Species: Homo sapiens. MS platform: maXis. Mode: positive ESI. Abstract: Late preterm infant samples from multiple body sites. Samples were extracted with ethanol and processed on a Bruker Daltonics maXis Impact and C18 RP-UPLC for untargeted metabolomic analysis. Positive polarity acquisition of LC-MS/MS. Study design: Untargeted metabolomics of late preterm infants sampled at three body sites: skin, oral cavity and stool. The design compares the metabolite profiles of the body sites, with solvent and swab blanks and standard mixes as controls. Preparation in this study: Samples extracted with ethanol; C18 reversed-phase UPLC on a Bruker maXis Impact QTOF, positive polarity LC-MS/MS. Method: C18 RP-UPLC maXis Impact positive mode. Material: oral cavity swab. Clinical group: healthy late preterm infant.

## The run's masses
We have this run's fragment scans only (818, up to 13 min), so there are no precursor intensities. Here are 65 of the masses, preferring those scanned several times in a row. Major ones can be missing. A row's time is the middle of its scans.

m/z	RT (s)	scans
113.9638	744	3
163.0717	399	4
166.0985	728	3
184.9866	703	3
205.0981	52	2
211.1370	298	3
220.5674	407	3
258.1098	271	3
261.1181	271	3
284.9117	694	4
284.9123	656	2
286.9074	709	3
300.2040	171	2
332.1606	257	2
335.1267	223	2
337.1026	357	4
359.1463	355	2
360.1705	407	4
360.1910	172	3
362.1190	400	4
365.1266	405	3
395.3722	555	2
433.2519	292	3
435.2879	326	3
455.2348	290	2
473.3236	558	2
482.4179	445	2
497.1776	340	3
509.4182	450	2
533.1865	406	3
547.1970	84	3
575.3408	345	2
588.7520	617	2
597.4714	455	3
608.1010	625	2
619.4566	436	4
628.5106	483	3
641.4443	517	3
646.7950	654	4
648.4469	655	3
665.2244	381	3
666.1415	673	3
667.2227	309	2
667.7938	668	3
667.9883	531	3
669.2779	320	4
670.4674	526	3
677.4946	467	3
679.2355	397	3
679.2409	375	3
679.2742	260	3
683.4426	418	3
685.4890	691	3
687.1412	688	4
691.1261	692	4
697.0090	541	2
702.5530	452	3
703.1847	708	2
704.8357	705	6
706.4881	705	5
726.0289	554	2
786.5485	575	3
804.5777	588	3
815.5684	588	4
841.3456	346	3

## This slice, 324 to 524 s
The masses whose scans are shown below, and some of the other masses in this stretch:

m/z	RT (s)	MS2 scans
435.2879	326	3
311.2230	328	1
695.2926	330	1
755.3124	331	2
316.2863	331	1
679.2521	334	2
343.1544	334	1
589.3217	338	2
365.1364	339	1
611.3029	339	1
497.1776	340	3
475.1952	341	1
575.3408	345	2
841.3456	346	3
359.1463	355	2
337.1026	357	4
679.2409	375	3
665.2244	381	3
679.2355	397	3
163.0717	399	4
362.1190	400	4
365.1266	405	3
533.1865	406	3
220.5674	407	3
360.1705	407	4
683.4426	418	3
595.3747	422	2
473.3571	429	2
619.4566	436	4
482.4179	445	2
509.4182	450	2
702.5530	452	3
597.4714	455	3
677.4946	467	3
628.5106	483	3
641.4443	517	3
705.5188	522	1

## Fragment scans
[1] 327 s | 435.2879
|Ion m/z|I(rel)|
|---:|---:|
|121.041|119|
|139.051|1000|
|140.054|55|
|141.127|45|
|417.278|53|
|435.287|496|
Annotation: Ion C24H39N2O5+, likely [M+H]+ of C24H38N2O5; structure open. Estimated probability 0.80.
Annotated peaks: 435.287 C24H39N2O5+ (precursor) | 417.278 C24H37N2O4+ | 141.127 C9H17O+ | 139.051 C6H7N2O2+ | 121.041 C6H5N2O+
Candidates for C24H38N2O5 [M+H]+, with the chance of each: 0.11 O=C(O)CCCCCCCCCCCCCCCCC(=O)Nc1ncccc1C(=O)O (in silico) | 0.89 not listed

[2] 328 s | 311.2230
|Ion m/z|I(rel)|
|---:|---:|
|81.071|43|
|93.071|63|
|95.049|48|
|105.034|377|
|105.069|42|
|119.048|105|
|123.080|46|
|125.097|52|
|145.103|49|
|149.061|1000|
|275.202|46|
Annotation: The ion is C18H31O4+. A better scan would help confirm this. Estimated probability 0.96.
Annotated peaks: 275.202 C18H27O2+ | 149.061 C9H9O2+ | 145.103 C11H13+ | 125.097 C8H13O+ | 123.080 C8H11O+ | 119.048 C8H7O+ | 105.069 C8H9+ | 105.034 C7H5O+ | 95.049 C6H7O+ | 93.071 C7H9+ | 81.071 C6H9+

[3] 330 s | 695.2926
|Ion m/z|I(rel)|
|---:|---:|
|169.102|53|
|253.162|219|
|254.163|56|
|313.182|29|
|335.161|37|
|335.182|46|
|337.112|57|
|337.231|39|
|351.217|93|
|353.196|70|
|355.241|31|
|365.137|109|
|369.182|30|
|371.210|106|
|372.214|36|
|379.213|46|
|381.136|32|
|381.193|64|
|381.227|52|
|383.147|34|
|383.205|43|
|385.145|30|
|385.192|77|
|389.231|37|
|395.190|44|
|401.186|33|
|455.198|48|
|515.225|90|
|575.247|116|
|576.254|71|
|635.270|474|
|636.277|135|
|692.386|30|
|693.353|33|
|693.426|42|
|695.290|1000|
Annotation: Ion C32H48NaO15+, likely [M+Na]+ of C32H48O15; structure open. A better scan would help confirm this. Estimated probability 0.72.
Annotated peaks: 695.290 C32H48NaO15+ (precursor) | 515.225 C26H36NaO9+ | 455.198 C22H31O10+ | 401.186 C19H29O9+ | 385.145 C16H26NaO9+ | 383.147 C20H24NaO6+ | 371.210 C19H31O7+ | 335.161 C20H24NaO3+ | 313.182 C20H25O3+ | 253.162 C11H25O6+ | 169.102 C13H13+

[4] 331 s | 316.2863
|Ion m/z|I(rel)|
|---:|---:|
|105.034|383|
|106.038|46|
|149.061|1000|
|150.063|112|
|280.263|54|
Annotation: Best ion formula, uncertain: C18H38NO3+.

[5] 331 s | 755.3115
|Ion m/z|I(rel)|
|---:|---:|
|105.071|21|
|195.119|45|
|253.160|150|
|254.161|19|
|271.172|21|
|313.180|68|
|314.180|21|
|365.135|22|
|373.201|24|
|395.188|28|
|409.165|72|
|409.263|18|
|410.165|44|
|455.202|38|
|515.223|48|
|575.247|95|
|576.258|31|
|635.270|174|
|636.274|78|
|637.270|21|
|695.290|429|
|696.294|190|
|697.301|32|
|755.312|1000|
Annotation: Best ion formula, uncertain: C34H52NaO17+. Estimated probability 0.67.
Annotated peaks: 755.312 C34H52NaO17+ (precursor) | 695.290 C32H48NaO15+ | 575.247 C28H40NaO11+ | 515.223 C26H36NaO9+ | 455.202 C24H32NaO7+ | 409.263 C23H37O6+ | 271.172 C18H23O2+ | 253.160 C18H21O+ | 195.119 C15H15+ | 105.071 C8H9+

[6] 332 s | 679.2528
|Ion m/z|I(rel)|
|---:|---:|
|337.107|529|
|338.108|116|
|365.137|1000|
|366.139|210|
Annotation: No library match. Candidate ion formulas, none certain: C40H39O10+, score 0.18.

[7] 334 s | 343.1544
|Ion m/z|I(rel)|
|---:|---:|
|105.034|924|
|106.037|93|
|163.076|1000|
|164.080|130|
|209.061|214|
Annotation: Tentatively Di(propylene glycol) dibenzoate, CC(COCC(C)OC(=O)c1ccccc1)OC(=O)c1ccccc1 (C20H22O5, [M+H]+). Estimated probability 0.59. Class: Benzene and substituted derivatives.
Annotated peaks: 209.061 C14H9O2+ | 163.076 C10H11O2+ | 105.034 C7H5O+
Candidates for C20H22O5 [M+H]+, with the chance of each: 0.59 Di(propylene glycol) dibenzoate, CC(COCC(C)OC(=O)c1ccccc1)OC(=O)c1ccccc1 | 0.11 2-(2-benzoyloxypropoxy)propyl benzoate, CC(COC(=O)c1ccccc1)OCC(C)OC(=O)c1ccccc1 | 0.10 3-(3-benzoyloxypropoxy)propyl benzoate, O=C(OCCCOCCCOC(=O)c1ccccc1)c1ccccc1 | 0.09 2-(1-benzoyloxypropan-2-yloxy)propyl benzoate, CC(COC(=O)c1ccccc1)OC(C)COC(=O)c1ccccc1 | 0.11 not listed

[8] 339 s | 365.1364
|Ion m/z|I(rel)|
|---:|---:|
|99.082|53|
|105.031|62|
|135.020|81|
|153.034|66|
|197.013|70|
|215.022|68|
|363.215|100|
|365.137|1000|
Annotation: The ion is C20H22NaO5+. Another ion of the same compound would help confirm this. Estimated probability 0.98.
Annotated peaks: 365.137 C20H22NaO5+ (precursor) | 105.031 C5H6NaO+ | 99.082 C6H11O+

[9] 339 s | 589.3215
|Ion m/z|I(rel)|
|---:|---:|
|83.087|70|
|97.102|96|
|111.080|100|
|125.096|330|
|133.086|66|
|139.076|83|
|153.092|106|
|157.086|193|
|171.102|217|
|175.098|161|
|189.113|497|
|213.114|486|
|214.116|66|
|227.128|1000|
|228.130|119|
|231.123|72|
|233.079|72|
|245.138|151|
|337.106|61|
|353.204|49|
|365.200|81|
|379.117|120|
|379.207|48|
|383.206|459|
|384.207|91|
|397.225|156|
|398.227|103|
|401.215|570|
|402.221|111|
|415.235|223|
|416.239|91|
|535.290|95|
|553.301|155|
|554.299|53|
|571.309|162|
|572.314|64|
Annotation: Best ion formula, uncertain: C29H49O12+.
Annotated peaks: 571.309 C29H47O11+ | 553.301 C29H45O10+ | 535.290 C29H43O9+ | 415.235 C21H35O8+ | 401.215 C20H33O8+ | 397.225 C21H33O7+ | 383.206 C20H31O7+ | 365.200 C20H29O6+ | 245.138 C12H21O5+ | 233.079 C13H13O4+ | 231.123 C11H19O5+ | 227.128 C12H19O4+ | 213.114 C11H17O4+ | 189.113 C9H17O4+ | 175.098 C8H15O4+ | 171.102 C9H15O3+ | 157.086 C8H13O3+ | 153.092 C9H13O2+ | 139.076 C8H11O2+ | 133.086 C6H13O3+ | 125.096 C8H13O+ | 111.080 C7H11O+ | 97.102 C7H13+ | 83.087 C6H11+

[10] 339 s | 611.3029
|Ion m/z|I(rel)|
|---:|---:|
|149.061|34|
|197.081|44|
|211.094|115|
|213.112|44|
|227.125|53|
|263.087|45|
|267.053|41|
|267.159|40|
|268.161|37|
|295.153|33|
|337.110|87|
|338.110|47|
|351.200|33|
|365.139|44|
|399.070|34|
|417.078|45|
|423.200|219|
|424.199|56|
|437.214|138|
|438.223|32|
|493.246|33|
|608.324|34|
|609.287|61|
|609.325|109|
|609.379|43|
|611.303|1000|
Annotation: Best ion formula, uncertain: C29H48NaO12+.
Annotated peaks: 611.303 C29H48NaO12+ (precursor) | 365.139 C13H26NaO10+ | 351.200 C16H31O8+ | 267.053 C12H11O7+ | 227.125 C10H20NaO4+ | 211.094 C9H16NaO4+ | 149.061 C9H9O2+

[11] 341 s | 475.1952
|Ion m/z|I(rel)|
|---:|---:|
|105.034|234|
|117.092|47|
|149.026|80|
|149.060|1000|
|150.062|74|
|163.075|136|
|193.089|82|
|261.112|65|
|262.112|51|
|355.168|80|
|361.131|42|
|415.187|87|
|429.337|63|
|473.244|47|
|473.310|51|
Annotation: Ion C25H31O9+, likely [M+H]+ of C25H30O9; structure open. Estimated probability 0.86. Class: Benzene and substituted derivatives. Another ion of the same compound would help confirm this.
Annotated peaks: 361.131 C19H21O7+ | 261.112 C15H17O4+ | 163.075 C10H11O2+ | 149.060 C9H9O2+ | 117.092 C6H13O2+ | 105.034 C7H5O+

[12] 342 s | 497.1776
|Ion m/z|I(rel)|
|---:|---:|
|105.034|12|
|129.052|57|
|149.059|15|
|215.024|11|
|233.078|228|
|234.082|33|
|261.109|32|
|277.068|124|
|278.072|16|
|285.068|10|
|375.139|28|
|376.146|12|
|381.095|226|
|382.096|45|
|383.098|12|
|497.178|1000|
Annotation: Appears at about the same time as scan 11, and together they fit one molecule, C25H30O9, as [M+H]+ there and [M+Na]+ here. So this ion is probably C25H30NaO9+.
Annotated peaks: 497.178 C25H30NaO9+ (precursor) | 381.095 C19H18NaO7+ | 375.139 C18H24NaO7+ | 261.109 C13H18NaO4+ | 233.078 C11H14NaO4+ | 129.052 C4H10NaO3+ | 105.034 C7H5O+

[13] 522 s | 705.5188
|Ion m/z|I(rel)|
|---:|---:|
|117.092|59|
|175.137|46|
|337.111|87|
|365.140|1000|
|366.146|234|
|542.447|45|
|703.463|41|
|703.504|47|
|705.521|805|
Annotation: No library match. Candidate ion formulas, none certain: C37H74N2O8P+, score 0.09.

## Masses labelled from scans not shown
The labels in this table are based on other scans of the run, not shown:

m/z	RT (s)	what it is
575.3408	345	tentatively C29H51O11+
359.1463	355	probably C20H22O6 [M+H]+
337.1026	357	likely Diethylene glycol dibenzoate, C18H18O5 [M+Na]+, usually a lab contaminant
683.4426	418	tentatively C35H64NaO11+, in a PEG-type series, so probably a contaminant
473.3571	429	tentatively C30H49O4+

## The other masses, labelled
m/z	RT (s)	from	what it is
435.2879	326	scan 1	probably C24H38N2O5 [M+H]+
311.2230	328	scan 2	probably C18H31O4+
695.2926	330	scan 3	probably C32H48O15 [M+Na]+
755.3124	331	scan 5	tentatively C34H52NaO17+
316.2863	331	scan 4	tentatively C18H38NO3+
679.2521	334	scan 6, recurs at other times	unassigned (perhaps background, or a peak's tail)
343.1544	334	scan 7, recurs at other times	tentatively Di(propylene glycol) dibenzoate, C20H22O5 [M+H]+, usually a lab contaminant (perhaps background, or a peak's tail)
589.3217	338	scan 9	tentatively C29H49O12+
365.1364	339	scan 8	probably C20H22NaO5+
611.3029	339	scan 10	tentatively C29H48NaO12+
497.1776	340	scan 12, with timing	probably [M+Na]+ of the molecule that gives 475.1952 (C25H30O9)
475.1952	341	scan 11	probably C25H30O9 [M+H]+
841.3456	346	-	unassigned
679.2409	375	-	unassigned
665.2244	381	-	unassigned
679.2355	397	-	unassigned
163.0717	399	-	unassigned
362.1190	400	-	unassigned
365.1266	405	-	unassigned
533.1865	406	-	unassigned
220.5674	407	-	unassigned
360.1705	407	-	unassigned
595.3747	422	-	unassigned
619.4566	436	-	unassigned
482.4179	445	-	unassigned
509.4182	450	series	probably an ethoxylated polymer, in a series 44.026 Da apart in neutral mass
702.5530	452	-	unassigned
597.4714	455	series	probably an ethoxylated polymer, in a series 44.026 Da apart in neutral mass
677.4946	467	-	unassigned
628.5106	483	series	probably an ethoxylated polymer, in a series 44.026 Da apart in neutral mass
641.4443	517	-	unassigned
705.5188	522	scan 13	unassigned

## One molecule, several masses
- At 341 s, 2 masses probably come from one molecule, C25H30O9: 475.1952 [M+H]+ and 497.1776 [M+Na]+.